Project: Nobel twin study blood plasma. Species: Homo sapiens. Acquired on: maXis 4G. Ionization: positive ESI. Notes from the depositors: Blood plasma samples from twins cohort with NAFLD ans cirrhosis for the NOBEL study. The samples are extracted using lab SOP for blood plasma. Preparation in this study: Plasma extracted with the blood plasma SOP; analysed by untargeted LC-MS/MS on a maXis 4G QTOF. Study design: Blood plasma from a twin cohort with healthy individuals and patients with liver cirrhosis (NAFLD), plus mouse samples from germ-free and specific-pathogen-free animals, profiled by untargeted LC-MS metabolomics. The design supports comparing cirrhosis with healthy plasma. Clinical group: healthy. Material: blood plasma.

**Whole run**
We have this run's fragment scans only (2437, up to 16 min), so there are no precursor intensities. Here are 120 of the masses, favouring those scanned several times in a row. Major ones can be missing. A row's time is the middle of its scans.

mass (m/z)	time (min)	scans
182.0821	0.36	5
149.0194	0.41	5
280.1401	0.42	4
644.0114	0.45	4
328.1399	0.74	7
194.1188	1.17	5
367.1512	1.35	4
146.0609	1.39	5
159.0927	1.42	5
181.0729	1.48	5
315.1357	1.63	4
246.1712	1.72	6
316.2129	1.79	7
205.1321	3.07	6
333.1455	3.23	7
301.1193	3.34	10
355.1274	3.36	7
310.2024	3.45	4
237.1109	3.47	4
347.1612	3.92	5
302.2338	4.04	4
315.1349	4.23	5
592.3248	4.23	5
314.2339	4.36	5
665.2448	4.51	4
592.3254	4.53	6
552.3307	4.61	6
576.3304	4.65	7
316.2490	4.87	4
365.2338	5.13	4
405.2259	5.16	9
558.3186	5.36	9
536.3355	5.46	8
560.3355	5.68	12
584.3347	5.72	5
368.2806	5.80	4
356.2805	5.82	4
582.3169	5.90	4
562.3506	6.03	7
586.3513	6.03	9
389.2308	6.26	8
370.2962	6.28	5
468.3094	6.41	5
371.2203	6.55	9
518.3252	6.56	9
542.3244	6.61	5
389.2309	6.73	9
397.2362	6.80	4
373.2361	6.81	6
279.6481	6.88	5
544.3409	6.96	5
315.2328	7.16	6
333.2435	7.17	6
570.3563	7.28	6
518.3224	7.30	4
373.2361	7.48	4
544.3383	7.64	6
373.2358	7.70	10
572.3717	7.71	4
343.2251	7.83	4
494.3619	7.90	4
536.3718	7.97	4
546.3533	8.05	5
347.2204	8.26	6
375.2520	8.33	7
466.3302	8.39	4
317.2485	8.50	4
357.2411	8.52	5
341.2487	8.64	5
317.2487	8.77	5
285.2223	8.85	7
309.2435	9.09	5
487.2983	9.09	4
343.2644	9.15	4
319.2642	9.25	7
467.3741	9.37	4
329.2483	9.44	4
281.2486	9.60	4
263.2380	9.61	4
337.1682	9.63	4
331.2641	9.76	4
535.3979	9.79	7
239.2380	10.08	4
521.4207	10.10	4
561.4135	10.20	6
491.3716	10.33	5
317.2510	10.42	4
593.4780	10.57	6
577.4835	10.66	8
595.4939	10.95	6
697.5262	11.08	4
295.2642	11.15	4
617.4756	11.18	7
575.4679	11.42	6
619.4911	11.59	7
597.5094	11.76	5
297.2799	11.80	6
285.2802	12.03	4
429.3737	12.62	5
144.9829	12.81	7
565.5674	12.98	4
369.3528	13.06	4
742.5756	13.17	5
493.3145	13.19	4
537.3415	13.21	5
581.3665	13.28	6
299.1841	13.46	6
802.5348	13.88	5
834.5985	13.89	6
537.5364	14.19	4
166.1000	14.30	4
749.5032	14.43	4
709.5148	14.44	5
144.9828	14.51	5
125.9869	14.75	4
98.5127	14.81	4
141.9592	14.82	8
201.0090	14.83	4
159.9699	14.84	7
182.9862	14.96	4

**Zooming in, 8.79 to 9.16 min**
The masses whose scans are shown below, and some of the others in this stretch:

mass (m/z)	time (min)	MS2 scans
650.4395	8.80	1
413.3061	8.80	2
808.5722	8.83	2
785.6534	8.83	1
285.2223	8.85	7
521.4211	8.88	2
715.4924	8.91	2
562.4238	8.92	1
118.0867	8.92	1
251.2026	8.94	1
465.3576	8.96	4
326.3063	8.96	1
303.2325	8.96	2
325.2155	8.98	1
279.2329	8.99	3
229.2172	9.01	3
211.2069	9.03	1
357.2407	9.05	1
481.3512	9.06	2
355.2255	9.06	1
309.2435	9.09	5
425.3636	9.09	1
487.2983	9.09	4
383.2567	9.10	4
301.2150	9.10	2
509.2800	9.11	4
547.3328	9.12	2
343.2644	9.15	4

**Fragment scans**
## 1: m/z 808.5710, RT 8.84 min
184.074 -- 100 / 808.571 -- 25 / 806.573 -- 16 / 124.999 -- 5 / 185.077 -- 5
Ion C42H83NO11P+, likely [M+H]+ of C42H82NO11P; structure open. (p = 0.87). Likely class: Glycerophospholipids.
Peak formulas, by exact mass:
- 808.571 C42H83NO11P+ precursor
- 184.074 C5H15NO4P+
- 124.999 C2H6O4P+

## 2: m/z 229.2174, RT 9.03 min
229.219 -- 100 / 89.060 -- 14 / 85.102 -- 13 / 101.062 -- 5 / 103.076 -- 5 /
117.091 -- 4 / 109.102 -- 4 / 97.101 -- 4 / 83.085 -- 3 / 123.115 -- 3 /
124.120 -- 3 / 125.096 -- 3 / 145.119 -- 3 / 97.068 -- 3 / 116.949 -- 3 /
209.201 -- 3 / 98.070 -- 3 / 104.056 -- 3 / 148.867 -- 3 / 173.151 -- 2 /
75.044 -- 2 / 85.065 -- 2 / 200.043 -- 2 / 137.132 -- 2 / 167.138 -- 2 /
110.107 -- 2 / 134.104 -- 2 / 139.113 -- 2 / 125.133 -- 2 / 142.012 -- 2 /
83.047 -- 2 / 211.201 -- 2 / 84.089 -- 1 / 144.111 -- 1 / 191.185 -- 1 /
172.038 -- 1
Composition C14H29O2+; not identified further.

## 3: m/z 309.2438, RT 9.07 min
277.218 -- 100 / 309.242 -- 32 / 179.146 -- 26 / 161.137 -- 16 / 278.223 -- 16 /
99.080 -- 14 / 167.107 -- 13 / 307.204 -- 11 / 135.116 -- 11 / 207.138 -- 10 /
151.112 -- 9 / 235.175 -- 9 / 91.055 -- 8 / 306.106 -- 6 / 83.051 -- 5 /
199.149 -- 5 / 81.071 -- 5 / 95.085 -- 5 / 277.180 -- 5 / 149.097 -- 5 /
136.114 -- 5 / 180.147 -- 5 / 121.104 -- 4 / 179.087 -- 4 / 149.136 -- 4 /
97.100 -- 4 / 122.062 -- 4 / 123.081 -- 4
Ion C19H33O3+, likely [M+H]+ of C19H32O3; structure open. A better scan would help confirm this. (p = 0.71).
Peak formulas, by exact mass:
- 309.242 C19H33O3+ precursor
- 277.218 C18H29O2+ (loss of CH4O)
- 207.138 C13H19O2+
- 167.107 C10H15O2+
- 151.112 C10H15O+
- 149.097 C10H13O+
- 123.081 C8H11O+
- 99.080 C6H11O+
- 91.055 C7H7+
- 83.051 C5H7O+
- 81.071 C6H9+

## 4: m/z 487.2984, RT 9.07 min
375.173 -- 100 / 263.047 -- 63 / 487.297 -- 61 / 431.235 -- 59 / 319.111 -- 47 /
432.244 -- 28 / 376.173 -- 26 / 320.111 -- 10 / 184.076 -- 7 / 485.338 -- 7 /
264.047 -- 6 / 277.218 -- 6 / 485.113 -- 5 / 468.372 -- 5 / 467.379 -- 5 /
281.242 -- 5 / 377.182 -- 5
[M+H]+ of C29H43O4P; best candidate, uncertain: CC(C)(C)c1cc2c(c(C(C)(C)C)c1)OP(=O)(O)Oc1c(cc(C(C)(C)C)cc1C(C)(C)C)C2. (p = 0.54).
Ranked candidates for C29H43O4P [M+H]+:
- CC(C)(C)c1cc2c(c(C(C)(C)C)c1)OP(=O)(O)Oc1c(cc(C(C)(C)C)cc1C(C)(C)C)C2: 54%
- COP1(=O)Oc2c(cc(C(C)(C)C)cc2C(C)(C)C)-c2cc(C(C)(C)C)cc(C(C)(C)C)c2O1: 3%
- CC(C)(C)c1cc(C(C)(C)C)c2cc1Cc1cc(c(C(C)(C)C)cc1C(C)(C)C)OP(=O)(O)O2: 3%
- other: 40%
Peak formulas, by exact mass:
- 487.297 C29H44O4P+ precursor
- 432.244 C25H37O4P+•
- 431.235 C25H36O4P+ (loss of C4H8)
- 375.173 C21H28O4P+
- 319.111 C17H20O4P+
- 263.047 C13H12O4P+

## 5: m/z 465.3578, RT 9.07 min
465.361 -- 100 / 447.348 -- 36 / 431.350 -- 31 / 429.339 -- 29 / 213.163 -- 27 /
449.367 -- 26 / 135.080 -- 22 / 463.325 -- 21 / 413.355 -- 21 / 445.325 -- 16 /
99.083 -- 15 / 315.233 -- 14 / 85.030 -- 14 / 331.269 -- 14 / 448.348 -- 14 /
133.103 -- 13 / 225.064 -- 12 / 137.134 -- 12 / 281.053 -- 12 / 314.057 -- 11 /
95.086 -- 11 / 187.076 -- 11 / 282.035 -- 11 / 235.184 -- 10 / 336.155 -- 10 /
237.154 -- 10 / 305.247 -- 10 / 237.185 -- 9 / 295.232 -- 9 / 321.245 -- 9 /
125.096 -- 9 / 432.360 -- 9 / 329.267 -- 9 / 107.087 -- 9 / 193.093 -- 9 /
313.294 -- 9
Ion formula probably C28H49O5+.

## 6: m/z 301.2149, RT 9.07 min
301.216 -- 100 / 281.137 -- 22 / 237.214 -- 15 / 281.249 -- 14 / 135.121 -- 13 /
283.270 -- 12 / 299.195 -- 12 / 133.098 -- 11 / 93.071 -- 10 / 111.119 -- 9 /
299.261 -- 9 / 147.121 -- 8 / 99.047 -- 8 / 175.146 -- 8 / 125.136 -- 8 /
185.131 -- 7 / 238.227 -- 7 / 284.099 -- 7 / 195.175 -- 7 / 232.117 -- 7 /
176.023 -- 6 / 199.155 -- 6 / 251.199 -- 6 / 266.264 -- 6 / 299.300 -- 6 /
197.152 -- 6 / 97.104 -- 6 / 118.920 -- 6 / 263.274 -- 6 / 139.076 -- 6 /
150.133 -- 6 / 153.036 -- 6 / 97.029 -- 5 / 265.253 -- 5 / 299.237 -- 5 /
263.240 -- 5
Composition C18H30NaO2+; not identified further. Another ion of the same compound would help confirm this.

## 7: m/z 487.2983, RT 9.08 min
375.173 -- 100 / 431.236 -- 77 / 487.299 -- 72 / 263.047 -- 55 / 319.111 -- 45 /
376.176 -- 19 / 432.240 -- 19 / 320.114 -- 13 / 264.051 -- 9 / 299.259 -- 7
[M+H]+ of C29H43O4P; best candidate, uncertain: CC(C)(C)c1cc2c(c(C(C)(C)C)c1)OP(=O)(O)Oc1c(cc(C(C)(C)C)cc1C(C)(C)C)C2. (p = 0.56). Likely class: Organic phosphoric acids and derivatives.
Ranked candidates for C29H43O4P [M+H]+:
- CC(C)(C)c1cc2c(c(C(C)(C)C)c1)OP(=O)(O)Oc1c(cc(C(C)(C)C)cc1C(C)(C)C)C2: 56%
- COP1(=O)Oc2c(cc(C(C)(C)C)cc2C(C)(C)C)-c2cc(C(C)(C)C)cc(C(C)(C)C)c2O1: 3%
- CC(C)(C)c1cc(C(C)(C)C)c2cc1Cc1cc(c(C(C)(C)C)cc1C(C)(C)C)OP(=O)(O)O2: 3%
- other: 38%
Peak formulas, by exact mass:
- 487.299 C29H44O4P+ precursor
- 431.236 C25H36O4P+ (loss of C4H8)
- 375.173 C21H28O4P+
- 319.111 C17H20O4P+
- 263.047 C13H12O4P+

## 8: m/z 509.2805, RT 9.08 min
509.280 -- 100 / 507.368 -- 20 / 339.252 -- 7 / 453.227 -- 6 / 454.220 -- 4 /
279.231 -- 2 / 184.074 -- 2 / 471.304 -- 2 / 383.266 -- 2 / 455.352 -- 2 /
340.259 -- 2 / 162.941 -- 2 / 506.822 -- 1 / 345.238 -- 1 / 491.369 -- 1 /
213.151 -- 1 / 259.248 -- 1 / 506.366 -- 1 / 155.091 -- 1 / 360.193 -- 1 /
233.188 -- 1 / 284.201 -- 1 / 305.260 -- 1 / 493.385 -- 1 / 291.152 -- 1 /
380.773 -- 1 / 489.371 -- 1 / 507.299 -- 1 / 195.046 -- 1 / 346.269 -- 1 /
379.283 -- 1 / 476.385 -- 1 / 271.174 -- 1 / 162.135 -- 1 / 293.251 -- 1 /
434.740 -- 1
Appears at about the same time as scan 4, and together they fit one molecule, C29H43O4P, as [M+H]+ there and [M+Na]+ here. That would make the ion C29H43NaO4P+.

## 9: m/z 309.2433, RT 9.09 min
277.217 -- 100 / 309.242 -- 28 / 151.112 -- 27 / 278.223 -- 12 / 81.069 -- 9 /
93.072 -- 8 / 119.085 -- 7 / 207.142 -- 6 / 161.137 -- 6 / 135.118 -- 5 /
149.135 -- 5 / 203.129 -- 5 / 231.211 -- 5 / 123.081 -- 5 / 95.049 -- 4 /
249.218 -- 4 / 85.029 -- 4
Ion C19H33O3+, likely [M+H]+ of C19H32O3; structure open. (p = 0.83).
Peak formulas, by exact mass:
- 309.242 C19H33O3+ precursor
- 277.217 C18H29O2+ (loss of CH4O)
- 231.211 C17H27+ (loss of C2H6O3)
- 151.112 C10H15O+
- 135.118 C10H15+
- 123.081 C8H11O+
- 95.049 C6H7O+
- 85.029 C4H5O2+

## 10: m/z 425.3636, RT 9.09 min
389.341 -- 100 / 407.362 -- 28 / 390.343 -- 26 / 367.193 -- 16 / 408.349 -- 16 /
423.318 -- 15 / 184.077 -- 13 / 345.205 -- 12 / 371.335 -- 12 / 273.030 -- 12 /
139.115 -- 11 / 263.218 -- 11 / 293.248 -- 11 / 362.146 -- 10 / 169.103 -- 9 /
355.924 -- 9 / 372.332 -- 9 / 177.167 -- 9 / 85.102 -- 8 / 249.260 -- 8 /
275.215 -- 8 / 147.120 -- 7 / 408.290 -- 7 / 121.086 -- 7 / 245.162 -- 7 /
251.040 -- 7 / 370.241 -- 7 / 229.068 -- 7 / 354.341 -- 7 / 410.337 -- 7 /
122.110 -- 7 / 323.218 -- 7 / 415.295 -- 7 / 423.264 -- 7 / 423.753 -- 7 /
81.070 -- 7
Ion formula probably C26H49O4+. Much of the strong signal is not assigned to this ion.

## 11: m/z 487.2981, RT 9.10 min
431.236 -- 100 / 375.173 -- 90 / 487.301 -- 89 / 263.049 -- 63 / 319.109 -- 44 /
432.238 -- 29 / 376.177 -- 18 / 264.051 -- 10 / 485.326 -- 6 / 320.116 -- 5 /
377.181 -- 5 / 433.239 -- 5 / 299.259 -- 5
[M+H]+ of C29H43O4P; best candidate, uncertain: CC(C)(C)c1cc2c(c(C(C)(C)C)c1)OP(=O)(O)Oc1c(cc(C(C)(C)C)cc1C(C)(C)C)C2. (p = 0.56). Likely class: Organic phosphoric acids and derivatives.
Ranked candidates for C29H43O4P [M+H]+:
- CC(C)(C)c1cc2c(c(C(C)(C)C)c1)OP(=O)(O)Oc1c(cc(C(C)(C)C)cc1C(C)(C)C)C2: 56%
- COP1(=O)Oc2c(cc(C(C)(C)C)cc2C(C)(C)C)-c2cc(C(C)(C)C)cc(C(C)(C)C)c2O1: 3%
- CC(C)(C)c1cc(C(C)(C)C)c2cc1Cc1cc(c(C(C)(C)C)cc1C(C)(C)C)OP(=O)(O)O2: 3%
- other: 38%
Peak formulas, by exact mass:
- 487.301 C29H44O4P+ precursor
- 431.236 C25H36O4P+ (loss of C4H8)
- 375.173 C21H28O4P+
- 319.109 C17H20O4P+

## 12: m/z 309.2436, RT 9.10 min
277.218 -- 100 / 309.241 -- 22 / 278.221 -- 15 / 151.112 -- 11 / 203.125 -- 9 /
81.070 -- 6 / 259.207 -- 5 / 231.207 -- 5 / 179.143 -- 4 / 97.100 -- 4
Tentatively the lipid FA 18:3;O methyl ester (C19H32O3, [M+H]+). (p = 0.69).
Peak formulas, by exact mass:
- 309.241 C19H33O3+ precursor
- 277.218 C18H29O2+ (loss of CH4O)
- 259.207 C18H27O+
- 151.112 C10H15O+
- 81.070 C6H9+

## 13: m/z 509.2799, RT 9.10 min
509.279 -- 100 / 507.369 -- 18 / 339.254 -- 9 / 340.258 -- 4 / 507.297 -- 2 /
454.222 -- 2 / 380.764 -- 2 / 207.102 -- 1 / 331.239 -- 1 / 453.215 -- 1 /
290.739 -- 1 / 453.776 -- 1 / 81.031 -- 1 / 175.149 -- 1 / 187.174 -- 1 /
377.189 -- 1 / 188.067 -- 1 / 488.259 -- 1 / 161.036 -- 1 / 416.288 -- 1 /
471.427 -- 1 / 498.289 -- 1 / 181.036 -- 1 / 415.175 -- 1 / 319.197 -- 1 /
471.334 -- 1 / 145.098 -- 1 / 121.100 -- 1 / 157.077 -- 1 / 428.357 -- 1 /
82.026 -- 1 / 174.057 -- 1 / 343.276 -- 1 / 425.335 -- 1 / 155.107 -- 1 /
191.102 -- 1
Elutes with scan 4, and the two masses fit one molecule, C29H43O4P, as [M+H]+ there and [M+Na]+ here. So this ion is probably C29H43NaO4P+.

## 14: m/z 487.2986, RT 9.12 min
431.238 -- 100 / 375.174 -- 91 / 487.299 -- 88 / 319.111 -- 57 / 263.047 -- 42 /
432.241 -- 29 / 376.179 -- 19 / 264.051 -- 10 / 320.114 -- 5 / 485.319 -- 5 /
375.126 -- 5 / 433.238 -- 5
[M+H]+ of C29H43O4P; best candidate, uncertain: CC(C)(C)c1cc2c(c(C(C)(C)C)c1)OP(=O)(O)Oc1c(cc(C(C)(C)C)cc1C(C)(C)C)C2. (p = 0.56). Likely class: Organic phosphoric acids and derivatives.
Ranked candidates for C29H43O4P [M+H]+:
- CC(C)(C)c1cc2c(c(C(C)(C)C)c1)OP(=O)(O)Oc1c(cc(C(C)(C)C)cc1C(C)(C)C)C2: 56%
- COP1(=O)Oc2c(cc(C(C)(C)C)cc2C(C)(C)C)-c2cc(C(C)(C)C)cc(C(C)(C)C)c2O1: 3%
- CC(C)(C)c1cc(C(C)(C)C)c2cc1Cc1cc(c(C(C)(C)C)cc1C(C)(C)C)OP(=O)(O)O2: 3%
- other: 38%
Peak formulas, by exact mass:
- 487.299 C29H44O4P+ precursor
- 431.238 C25H36O4P+ (loss of C4H8)
- 375.174 C21H28O4P+
- 319.111 C17H20O4P+
- 263.047 C13H12O4P+

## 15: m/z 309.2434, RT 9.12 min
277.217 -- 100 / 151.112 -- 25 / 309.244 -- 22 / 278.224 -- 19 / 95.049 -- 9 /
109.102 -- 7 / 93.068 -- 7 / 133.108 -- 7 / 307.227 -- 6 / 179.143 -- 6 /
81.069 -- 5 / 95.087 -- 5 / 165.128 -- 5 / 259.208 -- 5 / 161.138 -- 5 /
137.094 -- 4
Tentatively the lipid FA 18:3;O methyl ester (C19H32O3, [M+H]+). (p = 0.66).
Peak formulas, by exact mass:
- 309.244 C19H33O3+ precursor
- 278.224 C18H30O2+•
- 277.217 C18H29O2+ (loss of CH4O)
- 259.208 C18H27O+
- 179.143 C12H19O+
- 165.128 C11H17O+
- 151.112 C10H15O+
- 109.102 C8H13+
- 95.087 C7H11+
- 95.049 C6H7O+

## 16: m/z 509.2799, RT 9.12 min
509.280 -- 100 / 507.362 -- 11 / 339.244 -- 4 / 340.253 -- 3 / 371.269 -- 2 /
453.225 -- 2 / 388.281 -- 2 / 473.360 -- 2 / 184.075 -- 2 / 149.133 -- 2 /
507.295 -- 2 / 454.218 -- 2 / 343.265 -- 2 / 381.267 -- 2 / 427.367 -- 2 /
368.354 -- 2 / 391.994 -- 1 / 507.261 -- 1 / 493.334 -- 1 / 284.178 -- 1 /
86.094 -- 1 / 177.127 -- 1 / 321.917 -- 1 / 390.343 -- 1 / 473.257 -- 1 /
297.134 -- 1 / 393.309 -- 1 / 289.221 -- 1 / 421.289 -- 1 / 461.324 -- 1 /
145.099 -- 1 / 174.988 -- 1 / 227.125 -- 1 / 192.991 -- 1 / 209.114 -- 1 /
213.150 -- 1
Appears at about the same time as scan 4, and the two masses fit one molecule, C29H43O4P, as [M+H]+ there and [M+Na]+ here. The ion is then C29H43NaO4P+.

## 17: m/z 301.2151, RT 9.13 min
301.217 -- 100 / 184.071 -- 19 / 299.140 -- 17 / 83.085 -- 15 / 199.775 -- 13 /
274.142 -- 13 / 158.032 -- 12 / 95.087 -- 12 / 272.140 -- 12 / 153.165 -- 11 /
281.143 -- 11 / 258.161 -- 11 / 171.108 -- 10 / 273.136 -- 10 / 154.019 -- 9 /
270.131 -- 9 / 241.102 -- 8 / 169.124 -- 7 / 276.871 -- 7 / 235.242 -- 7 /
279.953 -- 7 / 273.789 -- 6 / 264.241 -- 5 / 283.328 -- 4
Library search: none. No formula scored well. Fragments with one fitting formula: 169.124 C10H17O2+, 153.165 C11H21+.

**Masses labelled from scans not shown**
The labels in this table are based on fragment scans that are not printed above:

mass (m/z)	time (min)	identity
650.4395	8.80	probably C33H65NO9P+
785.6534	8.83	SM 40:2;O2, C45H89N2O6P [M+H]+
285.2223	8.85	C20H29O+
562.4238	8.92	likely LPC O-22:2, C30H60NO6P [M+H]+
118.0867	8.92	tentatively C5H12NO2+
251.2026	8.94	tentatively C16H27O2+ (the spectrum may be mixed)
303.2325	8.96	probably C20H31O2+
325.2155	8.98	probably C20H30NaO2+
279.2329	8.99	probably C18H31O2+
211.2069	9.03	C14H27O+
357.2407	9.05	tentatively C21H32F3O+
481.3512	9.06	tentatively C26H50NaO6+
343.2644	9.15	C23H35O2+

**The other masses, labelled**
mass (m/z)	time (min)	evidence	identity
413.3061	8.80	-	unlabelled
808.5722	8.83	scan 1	probably C42H82NO11P [M+H]+
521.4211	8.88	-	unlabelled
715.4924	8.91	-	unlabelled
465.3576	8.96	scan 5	tentatively C28H49O5+
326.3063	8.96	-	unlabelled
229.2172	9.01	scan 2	probably C14H29O2+
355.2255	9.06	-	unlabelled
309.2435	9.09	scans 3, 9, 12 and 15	tentatively FA 18:3;O methyl ester, C19H32O3 [M+H]+
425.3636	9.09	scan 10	tentatively C26H49O4+ (the spectrum may be mixed)
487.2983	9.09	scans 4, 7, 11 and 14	tentatively CC(C)(C)c1cc2c(c(C(C)(C)C)c1)OP(=O)(O)Oc1c(cc(C(C)(C)C)cc1C(C)(C)C)C2, C29H43O4P [M+H]+, usually a lab contaminant
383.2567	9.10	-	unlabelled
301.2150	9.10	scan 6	probably C18H30NaO2+
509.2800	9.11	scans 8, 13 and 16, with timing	probably [M+Na]+ of the molecule that gives 487.2983 (C29H43O4P), usually a lab contaminant
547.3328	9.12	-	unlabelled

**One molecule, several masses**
- At 9.09 min, 2 masses probably come from one molecule, tentatively CC(C)(C)c1cc2c(c(C(C)(C)C)c1)OP(=O)(O)Oc1c(cc(C(C)(C)C)cc1C(C)(C)C)C2 (C29H43O4P), usually a lab contaminant: 487.2983 [M+H]+ and 509.2800 [M+Na]+.